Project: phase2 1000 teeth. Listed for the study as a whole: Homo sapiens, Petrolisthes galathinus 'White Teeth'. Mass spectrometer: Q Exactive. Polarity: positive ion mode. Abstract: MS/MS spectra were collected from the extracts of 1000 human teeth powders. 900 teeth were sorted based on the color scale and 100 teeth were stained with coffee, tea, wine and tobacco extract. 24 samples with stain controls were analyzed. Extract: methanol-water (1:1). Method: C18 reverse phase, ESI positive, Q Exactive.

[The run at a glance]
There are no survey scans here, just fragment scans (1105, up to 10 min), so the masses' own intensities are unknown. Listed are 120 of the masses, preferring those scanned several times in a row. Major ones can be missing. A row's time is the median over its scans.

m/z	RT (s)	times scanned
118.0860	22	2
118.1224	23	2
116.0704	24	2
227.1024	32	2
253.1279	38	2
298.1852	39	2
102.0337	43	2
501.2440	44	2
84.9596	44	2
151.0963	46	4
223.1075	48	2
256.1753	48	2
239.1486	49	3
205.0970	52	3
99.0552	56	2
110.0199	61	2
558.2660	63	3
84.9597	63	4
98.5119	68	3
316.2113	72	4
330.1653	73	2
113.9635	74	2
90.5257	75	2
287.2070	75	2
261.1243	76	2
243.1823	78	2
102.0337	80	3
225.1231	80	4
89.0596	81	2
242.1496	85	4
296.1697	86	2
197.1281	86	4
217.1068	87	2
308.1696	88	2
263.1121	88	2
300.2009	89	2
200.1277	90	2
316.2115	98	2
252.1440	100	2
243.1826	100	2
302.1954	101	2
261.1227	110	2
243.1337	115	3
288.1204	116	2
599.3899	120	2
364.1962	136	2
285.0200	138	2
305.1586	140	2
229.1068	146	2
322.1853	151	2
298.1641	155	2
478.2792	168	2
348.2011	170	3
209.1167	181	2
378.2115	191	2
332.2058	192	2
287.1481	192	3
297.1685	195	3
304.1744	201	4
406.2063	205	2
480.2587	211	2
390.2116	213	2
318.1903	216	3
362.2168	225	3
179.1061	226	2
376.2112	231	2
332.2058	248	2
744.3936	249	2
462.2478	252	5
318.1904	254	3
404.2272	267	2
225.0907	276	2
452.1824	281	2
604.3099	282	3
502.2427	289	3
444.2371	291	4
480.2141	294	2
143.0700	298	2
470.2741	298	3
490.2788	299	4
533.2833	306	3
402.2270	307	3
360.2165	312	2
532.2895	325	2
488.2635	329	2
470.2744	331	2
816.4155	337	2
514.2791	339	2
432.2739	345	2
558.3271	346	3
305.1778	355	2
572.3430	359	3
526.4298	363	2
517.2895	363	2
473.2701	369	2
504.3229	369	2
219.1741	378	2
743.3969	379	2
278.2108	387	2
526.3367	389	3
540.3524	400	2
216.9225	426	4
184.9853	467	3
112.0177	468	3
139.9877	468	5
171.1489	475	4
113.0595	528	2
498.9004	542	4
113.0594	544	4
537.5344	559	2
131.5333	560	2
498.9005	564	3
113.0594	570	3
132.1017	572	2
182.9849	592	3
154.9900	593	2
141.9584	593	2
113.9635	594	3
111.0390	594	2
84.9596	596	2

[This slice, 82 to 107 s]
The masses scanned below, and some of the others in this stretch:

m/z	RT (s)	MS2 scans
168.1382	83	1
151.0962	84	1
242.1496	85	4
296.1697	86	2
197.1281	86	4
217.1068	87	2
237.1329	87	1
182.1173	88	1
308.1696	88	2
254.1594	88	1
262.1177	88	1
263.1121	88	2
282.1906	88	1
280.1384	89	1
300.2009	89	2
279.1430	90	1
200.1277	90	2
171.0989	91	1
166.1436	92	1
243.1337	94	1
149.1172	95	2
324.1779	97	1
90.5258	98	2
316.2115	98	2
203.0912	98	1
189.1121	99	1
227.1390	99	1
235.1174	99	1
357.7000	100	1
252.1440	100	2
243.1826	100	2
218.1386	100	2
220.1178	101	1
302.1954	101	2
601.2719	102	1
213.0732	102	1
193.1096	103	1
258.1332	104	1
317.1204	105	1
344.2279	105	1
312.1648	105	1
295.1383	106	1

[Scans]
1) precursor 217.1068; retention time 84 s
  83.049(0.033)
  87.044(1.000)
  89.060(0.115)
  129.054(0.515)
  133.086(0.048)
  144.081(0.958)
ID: The ion is C10H17O5+. This ion alone may not settle the call.
Peaks: 133.086 C6H13O3+; 129.054 C6H9O3+; 89.060 C4H9O2+; 87.044 C4H7O2+

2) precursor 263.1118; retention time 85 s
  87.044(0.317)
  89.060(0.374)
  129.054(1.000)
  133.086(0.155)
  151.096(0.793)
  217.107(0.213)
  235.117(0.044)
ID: The ion is C11H19O7+.
Peaks: 235.117 C10H19O6+; 217.107 C10H17O5+; 151.096 C6H15O4+; 133.086 C6H13O3+; 129.054 C6H9O3+; 89.060 C4H9O2+; 87.044 C4H7O2+

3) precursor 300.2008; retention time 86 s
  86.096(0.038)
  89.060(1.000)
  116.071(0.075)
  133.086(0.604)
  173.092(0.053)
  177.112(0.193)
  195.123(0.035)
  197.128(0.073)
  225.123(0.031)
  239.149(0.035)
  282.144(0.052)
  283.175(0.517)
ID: Best structure, with high confidence: Hexaethylene glycol, OCCOCCOCCOCCOCCOCCO (C12H26O7, [M+NH4]+). Likely class: Organooxygen compounds.
Peaks: 283.175 C12H27O7+; 133.086 C6H13O3+ from *CCOCCOCCO; 89.060 C4H9O2+ from *CCOCCO
Possible structures for C12H26O7 [M+NH4]+ (probability): 0.93 Hexaethylene glycol, OCCOCCOCCOCCOCCOCCO; 0.07 not listed

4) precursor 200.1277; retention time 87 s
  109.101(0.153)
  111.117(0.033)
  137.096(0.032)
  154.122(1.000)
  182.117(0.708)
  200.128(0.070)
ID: C10H18NO3+; most likely C10H17NO3 as [M+H]+. No structure assigned.
Peaks: 200.128 precursor; 182.117 C10H16NO2+; 154.122 C9H16NO+; 109.101 C8H13+

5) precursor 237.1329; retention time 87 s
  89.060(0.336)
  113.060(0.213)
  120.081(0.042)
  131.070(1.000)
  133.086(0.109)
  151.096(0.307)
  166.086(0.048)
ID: C10H21O6+; most likely C10H20O6 as [M+H]+. No structure assigned.
Peaks: 151.096 C6H15O4+; 133.086 C6H13O3+; 131.070 C6H11O3+; 113.060 C6H9O2+; 89.060 C4H9O2+
Possible structures for C10H20O6 [M+H]+ (probability): 0.08 CC(O)CC(=O)OCCOCCOCCO (in silico); 0.07 O=C(CCCO)OCCOCCOCCO (in silico); 0.85 not listed

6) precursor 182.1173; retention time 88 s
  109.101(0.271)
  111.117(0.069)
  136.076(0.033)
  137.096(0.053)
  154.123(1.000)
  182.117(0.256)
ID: Comes out with scan 4, and the two masses fit one molecule, C10H17NO3, as [M+H]+ there and [M+H-H2O]+ here. The ion is then C10H16NO2+.
Peaks: 182.117 precursor; 154.123 C9H16NO+; 137.096 C9H13O+; 111.117 C8H15+; 109.101 C8H13+

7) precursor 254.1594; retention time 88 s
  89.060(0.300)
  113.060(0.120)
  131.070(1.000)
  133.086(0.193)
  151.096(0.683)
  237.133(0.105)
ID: Elutes with scan 5, and together they fit one molecule, C10H20O6, as [M+H]+ there and [M+NH4]+ here. That would make the ion C10H24NO6+.
Peaks: 237.133 C10H21O6+; 151.096 C6H15O4+; 133.086 C6H13O3+; 131.070 C6H11O3+; 113.060 C6H9O2+; 89.060 C4H9O2+

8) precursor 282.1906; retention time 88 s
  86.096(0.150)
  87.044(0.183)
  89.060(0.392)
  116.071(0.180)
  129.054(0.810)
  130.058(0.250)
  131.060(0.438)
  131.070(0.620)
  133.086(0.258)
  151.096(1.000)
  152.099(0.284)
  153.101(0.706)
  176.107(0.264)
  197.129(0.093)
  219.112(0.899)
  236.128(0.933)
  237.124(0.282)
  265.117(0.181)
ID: Ion formula probably C12H28NO6+.

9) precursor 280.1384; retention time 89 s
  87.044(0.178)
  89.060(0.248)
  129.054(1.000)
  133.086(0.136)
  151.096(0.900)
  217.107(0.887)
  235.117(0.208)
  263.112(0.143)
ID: Ion formula probably C11H22NO7+.
Peaks: 263.112 C11H19O7+; 235.117 C10H19O6+; 217.107 C10H17O5+; 151.096 C6H15O4+; 133.086 C6H13O3+; 129.054 C6H9O3+; 89.060 C4H9O2+; 87.044 C4H7O2+

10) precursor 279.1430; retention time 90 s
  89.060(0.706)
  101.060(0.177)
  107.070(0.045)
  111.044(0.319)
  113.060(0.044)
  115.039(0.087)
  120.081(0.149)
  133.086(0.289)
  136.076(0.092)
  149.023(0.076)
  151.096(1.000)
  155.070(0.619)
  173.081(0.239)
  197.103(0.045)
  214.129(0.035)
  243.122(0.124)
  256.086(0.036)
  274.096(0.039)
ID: Losses from the precursor: 2 H2O to 243.122, C6H10O4 to 133.086. Low-mass fragments fit 136.076 C8H10NO+, 133.086 C6H13O3+, 120.081 C8H10N+, 115.039 C5H7O3+, 111.044 C6H7O2+, 101.060 C5H9O2+, 89.060 C4H9O2+. Commonly read as 133.086 (polyethylene glycol unit), 89.060 (polyethylene glycol unit), though other structures fit. Tentative formulas, best first: C12H23O7+ 0.38.

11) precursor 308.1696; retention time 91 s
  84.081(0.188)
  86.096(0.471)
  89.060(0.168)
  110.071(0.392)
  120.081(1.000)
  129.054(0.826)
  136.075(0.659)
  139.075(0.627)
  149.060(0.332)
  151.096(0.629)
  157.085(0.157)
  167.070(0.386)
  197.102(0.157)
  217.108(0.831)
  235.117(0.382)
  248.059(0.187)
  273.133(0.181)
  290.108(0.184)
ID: Ion formula probably C13H26NO7+.
Peaks: 273.133 C13H21O6+; 235.117 C10H19O6+; 197.102 C7H17O6+; 167.070 C9H11O3+; 157.085 C8H13O3+; 151.096 C6H15O4+; 149.060 C9H9O2+; 139.075 C8H11O2+; 129.054 C6H9O3+; 89.060 C4H9O2+

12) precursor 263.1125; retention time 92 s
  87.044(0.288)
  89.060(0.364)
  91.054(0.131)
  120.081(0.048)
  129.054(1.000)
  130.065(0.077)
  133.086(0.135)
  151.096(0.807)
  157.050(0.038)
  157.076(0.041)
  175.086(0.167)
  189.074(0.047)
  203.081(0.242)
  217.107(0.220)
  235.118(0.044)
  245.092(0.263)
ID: The ion is C11H19O7+.
Peaks: 235.118 C10H19O6+; 217.107 C10H17O5+; 151.096 C6H15O4+; 133.086 C6H13O3+; 129.054 C6H9O3+; 91.054 C7H7+; 89.060 C4H9O2+; 87.044 C4H7O2+
Possible structures for C11H18O7 [M+H]+ (probability): 0.08 O=C1CCC(O)C(=O)OCCOCCOCCO1 (in silico); 0.04 CC(=COCCOCCOCCO)C(=O)OC=O; 0.03 1,4,7,10,13-pentaoxacyclohexadecane-14,16-dione, O=C1CC(=O)OCCOCCOCCOCCO1; 0.85 not listed

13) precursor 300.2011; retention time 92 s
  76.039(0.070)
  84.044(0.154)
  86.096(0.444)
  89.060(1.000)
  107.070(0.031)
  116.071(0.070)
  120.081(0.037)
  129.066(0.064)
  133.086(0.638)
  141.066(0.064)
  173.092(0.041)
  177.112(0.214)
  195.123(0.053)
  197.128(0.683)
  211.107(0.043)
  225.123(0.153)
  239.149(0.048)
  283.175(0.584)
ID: The ion is C12H30NO7+.
Peaks: 283.175 C12H27O7+; 239.149 C10H23O6+; 195.123 C8H19O5+; 133.086 C6H13O3+; 89.060 C4H9O2+

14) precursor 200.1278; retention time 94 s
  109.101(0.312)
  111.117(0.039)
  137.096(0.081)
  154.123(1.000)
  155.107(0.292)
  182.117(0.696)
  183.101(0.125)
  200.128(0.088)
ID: C10H18NO3+; most likely C10H17NO3 as [M+H]+. No structure assigned.
Peaks: 200.128 precursor; 183.101 C10H15O3+; 182.117 C10H16NO2+; 155.107 C9H15O2+; 154.123 C9H16NO+; 137.096 C9H13O+; 109.101 C8H13+

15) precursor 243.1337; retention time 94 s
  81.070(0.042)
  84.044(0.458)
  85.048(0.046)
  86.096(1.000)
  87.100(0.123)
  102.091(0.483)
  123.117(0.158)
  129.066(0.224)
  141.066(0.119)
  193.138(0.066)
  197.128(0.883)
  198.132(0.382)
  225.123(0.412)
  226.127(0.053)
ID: C11H19N2O4+; most likely C11H18N2O4 as [M+H]+. No structure assigned. Likely class: Carboxylic acids and derivatives.
Peaks: 225.123 C11H17N2O3+; 197.128 C10H17N2O2+; 141.066 C6H9N2O2+; 129.066 C5H9N2O2+; 123.117 C9H15+; 102.091 C5H12NO+; 86.096 C5H12N+; 84.044 C4H6NO+; 81.070 C6H9+
Possible structures for C11H18N2O4 [M+H]+ (probability): 0.07 3-(5-butan-2-yl-3,6-dioxopiperazin-2-yl)propanoic acid, CCC(C)C1NC(=O)C(CCC(=O)O)NC1=O; 0.06 PyroglutamylIsoleucine, CCC(C)C(NC(=O)C1CCC(=O)N1)C(=O)O; 0.05 Pyroglutamylleucine, CC(C)CC(NC(=O)C1CCC(=O)N1)C(=O)O; 0.82 not listed

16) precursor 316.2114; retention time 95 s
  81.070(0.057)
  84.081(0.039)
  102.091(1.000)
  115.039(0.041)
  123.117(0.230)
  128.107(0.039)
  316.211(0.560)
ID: C16H30NO5+; most likely C16H29NO5 as [M+H]+. No structure assigned.
Peaks: 316.211 precursor; 123.117 C9H15+; 115.039 C5H7O3+; 102.091 C5H12NO+; 81.070 C6H9+
Possible structures for C16H29NO5 [M+H]+ (probability): 0.11 COC(=O)CCC(=O)OCCN1C(C)(C)CC(O)CC1(C)C; 0.03 CC1(C)CC(OC(=O)CCCC(=O)O)CC(C)(C)N1CCO (in silico); 0.03 COC(=O)CCC(=O)OC1CC(C)(C)N(CCO)C(C)(C)C1 (in silico); 0.83 not listed

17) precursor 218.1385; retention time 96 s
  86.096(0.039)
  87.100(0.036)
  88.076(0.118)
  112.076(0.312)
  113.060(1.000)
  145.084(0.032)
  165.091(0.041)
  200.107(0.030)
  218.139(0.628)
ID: Ion formula probably C10H20NO4+.
Peaks: 218.139 precursor; 165.091 C10H13O2+; 113.060 C6H9O2+; 112.076 C6H10NO+; 88.076 C4H10NO+

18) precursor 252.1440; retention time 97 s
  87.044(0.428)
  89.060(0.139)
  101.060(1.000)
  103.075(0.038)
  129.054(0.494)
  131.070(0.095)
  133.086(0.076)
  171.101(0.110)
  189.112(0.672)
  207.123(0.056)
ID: The ion is C10H22NO6+.
Peaks: 207.123 C9H19O5+; 189.112 C9H17O4+; 171.101 C9H15O3+; 133.086 C6H13O3+; 131.070 C6H11O3+; 129.054 C6H9O3+; 101.060 C5H9O2+; 89.060 C4H9O2+; 87.044 C4H7O2+

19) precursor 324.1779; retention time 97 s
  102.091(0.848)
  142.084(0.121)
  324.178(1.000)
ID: Ion formula probably C15H27NNaO5+.
Peaks: 324.178 precursor; 142.084 C5H13NNaO2+; 102.091 C5H12NO+

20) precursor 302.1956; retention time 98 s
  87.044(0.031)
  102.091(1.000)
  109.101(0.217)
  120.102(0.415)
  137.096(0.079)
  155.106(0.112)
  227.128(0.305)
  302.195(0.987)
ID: C15H28NO5+; most likely C15H27NO5 as [M+H]+. No structure assigned.
Peaks: 302.195 precursor; 227.128 C12H19O4+; 155.106 C9H15O2+; 137.096 C9H13O+; 120.102 C5H14NO2+; 109.101 C8H13+; 102.091 C5H12NO+
Possible structures for C15H27NO5 [M+H]+ (probability): 0.19 CN(CCO)CCOC(=O)C1CCC(C)(C(=O)O)C1(C)C (in silico); 0.81 not listed

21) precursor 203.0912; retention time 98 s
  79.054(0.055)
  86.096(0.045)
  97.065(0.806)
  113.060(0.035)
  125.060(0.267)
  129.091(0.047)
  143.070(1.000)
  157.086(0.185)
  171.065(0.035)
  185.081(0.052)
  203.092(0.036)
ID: The ion is C9H15O5+.
Peaks: 203.092 precursor; 185.081 C9H13O4+; 157.086 C8H13O3+; 143.070 C7H11O3+; 129.091 C7H13O2+; 125.060 C7H9O2+; 97.065 C6H9O+; 79.054 C6H7+

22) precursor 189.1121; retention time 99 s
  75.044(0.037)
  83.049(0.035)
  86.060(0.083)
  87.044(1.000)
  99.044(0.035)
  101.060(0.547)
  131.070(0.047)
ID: The ion is C9H17O4+.
Peaks: 131.070 C6H11O3+; 101.060 C5H9O2+; 87.044 C4H7O2+

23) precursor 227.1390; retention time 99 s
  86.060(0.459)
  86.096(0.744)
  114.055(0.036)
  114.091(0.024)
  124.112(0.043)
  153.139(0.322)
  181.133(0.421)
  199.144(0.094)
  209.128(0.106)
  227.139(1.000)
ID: C11H19N2O3+; most likely C11H18N2O3 as [M+H]+. No structure assigned. Likely class: Carboxylic acids and derivatives.
Peaks: 227.139 precursor; 209.128 C11H17N2O2+; 199.144 C10H19N2O2+; 181.133 C10H17N2O+; 153.139 C9H17N2+; 124.112 C8H14N+; 114.055 C5H8NO2+; 86.096 C5H12N+; 86.060 C4H8NO+
Possible structures for C11H18N2O3 [M+H]+ (probability): 0.27 CC(C)CC1NC(=O)C2C(O)CCN2C1=O; 0.12 cyclo(L-Leu-L-4-Hyp), CC(C)CC1NC(=O)C2CC(O)CN2C1=O; 0.09 cyclo(2-Hydroxy-Pro-Leu), CC(C)CC1NC(=O)C2(O)CCCN2C1=O; 0.06 CCC(C)C1NC(=O)C2C(O)CCN2C1=O; 0.06 CC(C)CC1N=C(O)C2CCC(O)N2C1=O; 0.40 not listed

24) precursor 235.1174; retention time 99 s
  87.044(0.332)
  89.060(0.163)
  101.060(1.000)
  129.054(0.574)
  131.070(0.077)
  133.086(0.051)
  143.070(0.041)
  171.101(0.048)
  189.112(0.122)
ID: The ion is C10H19O6+.
Peaks: 189.112 C9H17O4+; 171.101 C9H15O3+; 143.070 C7H11O3+; 133.086 C6H13O3+; 131.070 C6H11O3+; 129.054 C6H9O3+; 101.060 C5H9O2+; 89.060 C4H9O2+; 87.044 C4H7O2+

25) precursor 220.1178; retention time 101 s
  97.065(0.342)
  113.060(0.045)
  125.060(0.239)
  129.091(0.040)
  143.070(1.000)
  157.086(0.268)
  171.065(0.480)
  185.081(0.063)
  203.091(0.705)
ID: C9H18NO5+; most likely C9H14O5 as [M+NH4]+. No structure assigned.
Peaks: 203.091 C9H15O5+; 185.081 C9H13O4+; 171.065 C8H11O4+; 157.086 C8H13O3+; 143.070 C7H11O3+; 125.060 C7H9O2+; 113.060 C6H9O2+; 97.065 C6H9O+

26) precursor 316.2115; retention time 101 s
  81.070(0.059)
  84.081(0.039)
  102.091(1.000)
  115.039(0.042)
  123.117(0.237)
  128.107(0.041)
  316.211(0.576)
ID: C16H30NO5+; most likely C16H29NO5 as [M+H]+. No structure assigned. Likely class: Fatty Acyls.
Peaks: 316.211 precursor; 128.107 C7H14NO+; 123.117 C9H15+; 115.039 C5H7O3+; 102.091 C5H12NO+; 81.070 C6H9+
Possible structures for C16H29NO5 [M+H]+ (probability): 0.11 COC(=O)CCC(=O)OCCN1C(C)(C)CC(O)CC1(C)C; 0.03 CC1(C)CC(OC(=O)CCCC(=O)O)CC(C)(C)N1CCO (in silico); 0.03 COC(=O)CCC(=O)OC1CC(C)(C)N(CCO)C(C)(C)C1 (in silico); 0.83 not listed

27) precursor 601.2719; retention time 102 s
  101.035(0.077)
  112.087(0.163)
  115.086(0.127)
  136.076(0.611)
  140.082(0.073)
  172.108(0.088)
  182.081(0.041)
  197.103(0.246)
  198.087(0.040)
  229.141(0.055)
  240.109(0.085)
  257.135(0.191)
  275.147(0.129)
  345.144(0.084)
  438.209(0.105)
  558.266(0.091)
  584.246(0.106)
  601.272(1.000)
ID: C27H37N8O8+; most likely C27H36N8O8 as [M+H]+. No structure assigned. Likely class: Polypeptides.
Peaks: 601.272 precursor; 584.246 C27H34N7O8+; 558.266 C26H36N7O7+; 438.209 C18H28N7O6+; 240.109 C9H14N5O3+; 229.141 C8H17N6O2+; 198.087 C8H12N3O3+; 197.103 C8H13N4O2+; 182.081 C9H12NO3+; 172.108 C7H14N3O2+; 140.082 C6H10N3O+; 136.076 C8H10NO+; 115.086 C5H11N2O+; 112.087 C5H10N3+; 101.035 C3H5N2O2+
Possible structures for C27H36N8O8 [M+H]+ (probability): 0.17 N=C(N)NCCCC(NC(=O)CNC(N)=O)C(=O)NC(Cc1ccc(O)cc1)C(=O)NC(Cc1ccc(O)cc1)C(=O)O (in silico); 0.83 not listed

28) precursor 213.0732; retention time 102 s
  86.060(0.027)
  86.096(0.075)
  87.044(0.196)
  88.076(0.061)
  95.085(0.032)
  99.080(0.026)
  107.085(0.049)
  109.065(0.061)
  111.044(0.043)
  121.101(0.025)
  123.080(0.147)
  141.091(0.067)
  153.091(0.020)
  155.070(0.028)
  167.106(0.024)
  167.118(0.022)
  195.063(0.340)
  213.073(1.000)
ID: Losses from the precursor: H2O to 195.063. Low-mass fragments fit 141.091 C8H13O2+, 99.080 C6H11O+, 87.044 C4H7O2+.

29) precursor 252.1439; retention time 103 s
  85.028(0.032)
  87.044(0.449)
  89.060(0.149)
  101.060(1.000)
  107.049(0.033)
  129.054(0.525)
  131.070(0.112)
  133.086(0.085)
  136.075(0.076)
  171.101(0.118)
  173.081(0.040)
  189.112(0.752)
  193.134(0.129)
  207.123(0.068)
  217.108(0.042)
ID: The ion is C10H22NO6+.
Peaks: 217.108 C10H17O5+; 207.123 C9H19O5+; 189.112 C9H17O4+; 171.101 C9H15O3+; 133.086 C6H13O3+; 131.070 C6H11O3+; 129.054 C6H9O3+; 101.060 C5H9O2+; 89.060 C4H9O2+; 87.044 C4H7O2+

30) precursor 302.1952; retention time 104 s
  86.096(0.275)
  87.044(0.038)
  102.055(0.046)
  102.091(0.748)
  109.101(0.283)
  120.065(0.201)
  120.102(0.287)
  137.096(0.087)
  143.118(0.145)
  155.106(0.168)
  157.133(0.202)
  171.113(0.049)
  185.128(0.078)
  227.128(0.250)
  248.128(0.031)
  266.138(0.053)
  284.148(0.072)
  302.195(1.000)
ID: Ion formula probably C15H28NO5+.
Peaks: 302.195 precursor; 227.128 C12H19O4+; 155.106 C9H15O2+; 137.096 C9H13O+; 120.102 C5H14NO2+; 120.065 C4H10NO3+; 109.101 C8H13+; 102.091 C5H12NO+; 102.055 C4H8NO2+; 87.044 C4H7O2+; 86.096 C5H12N+

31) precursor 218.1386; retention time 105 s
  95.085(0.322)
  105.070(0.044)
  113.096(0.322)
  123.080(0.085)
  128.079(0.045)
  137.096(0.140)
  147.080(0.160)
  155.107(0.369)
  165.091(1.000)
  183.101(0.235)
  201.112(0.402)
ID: The ion is C10H20NO4+.
Peaks: 201.112 C10H17O4+; 183.101 C10H15O3+; 165.091 C10H13O2+; 155.107 C9H15O2+; 147.080 C10H11O+; 137.096 C9H13O+; 123.080 C8H11O+; 113.096 C7H13O+; 105.070 C8H9+; 95.085 C7H11+

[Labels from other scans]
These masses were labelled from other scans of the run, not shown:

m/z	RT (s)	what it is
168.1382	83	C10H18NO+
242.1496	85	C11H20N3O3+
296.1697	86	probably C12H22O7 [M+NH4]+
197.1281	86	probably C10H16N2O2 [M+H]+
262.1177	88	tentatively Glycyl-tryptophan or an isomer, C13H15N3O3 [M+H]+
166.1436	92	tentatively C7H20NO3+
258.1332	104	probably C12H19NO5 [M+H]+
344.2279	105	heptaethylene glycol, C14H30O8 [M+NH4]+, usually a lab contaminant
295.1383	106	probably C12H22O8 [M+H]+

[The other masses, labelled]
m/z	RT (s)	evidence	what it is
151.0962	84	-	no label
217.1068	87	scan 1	probably C10H17O5+
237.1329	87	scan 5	probably C10H20O6 [M+H]+
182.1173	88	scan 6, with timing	probably [M+H-H2O]+ of the molecule that gives 200.1277 (C10H17NO3)
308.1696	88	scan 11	tentatively C13H26NO7+
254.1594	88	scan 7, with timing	probably [M+NH4]+ of the molecule that gives 237.1329 (C10H20O6)
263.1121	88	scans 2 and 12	C11H19O7+
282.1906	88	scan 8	tentatively C12H28NO6+
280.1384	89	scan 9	tentatively C11H22NO7+
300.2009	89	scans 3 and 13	Hexaethylene glycol, C12H26O7 [M+NH4]+, usually a lab contaminant
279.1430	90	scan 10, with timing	probably [M+H]+ of the molecule that gives 296.1697 (C12H22O7)
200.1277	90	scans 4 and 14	probably C10H17NO3 [M+H]+
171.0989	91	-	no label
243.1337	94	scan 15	probably C11H18N2O4 [M+H]+
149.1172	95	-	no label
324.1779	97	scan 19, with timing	probably [M+Na]+ of the molecule that gives 302.1954 (C15H27NO5)
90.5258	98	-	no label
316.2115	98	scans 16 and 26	probably C16H29NO5 [M+H]+
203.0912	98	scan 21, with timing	probably [M+H]+ of the molecule that gives 220.1178 (C9H14O5)
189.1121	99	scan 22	C9H17O4+
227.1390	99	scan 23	probably C11H18N2O3 [M+H]+
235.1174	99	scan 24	C10H19O6+
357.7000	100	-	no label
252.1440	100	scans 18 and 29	C10H22NO6+
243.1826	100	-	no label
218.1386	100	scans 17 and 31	tentatively C10H20NO4+
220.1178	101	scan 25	probably C9H14O5 [M+NH4]+
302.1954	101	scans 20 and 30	probably C15H27NO5 [M+H]+
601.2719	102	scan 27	probably C27H36N8O8 [M+H]+
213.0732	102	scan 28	no label
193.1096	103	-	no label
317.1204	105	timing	probably [M+Na]+ of the molecule that gives 295.1383 (C12H22O8)
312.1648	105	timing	probably [M+NH4]+ of the molecule that gives 295.1383 (C12H22O8)

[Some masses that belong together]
- At 86 s, 2 masses probably come from one molecule, C12H22O7: 296.1697 [M+NH4]+ and 279.1430 [M+H]+.
- At 87 s, 2 masses probably come from one molecule, C10H20O6: 237.1329 [M+H]+ and 254.1594 [M+NH4]+.
- At 90 s, 2 masses probably come from one molecule, C10H17NO3: 200.1277 [M+H]+ and 182.1173 [M+H-H2O]+.
- At 101 s, 2 masses probably come from one molecule, C9H14O5: 220.1178 [M+NH4]+ and 203.0912 [M+H]+.
- At 101 s, 2 masses probably come from one molecule, C15H27NO5: 302.1954 [M+H]+ and 324.1779 [M+Na]+.
- At 106 s, 3 masses probably come from one molecule, C12H22O8: 295.1383 [M+H]+, 317.1204 [M+Na]+ and 312.1648 [M+NH4]+.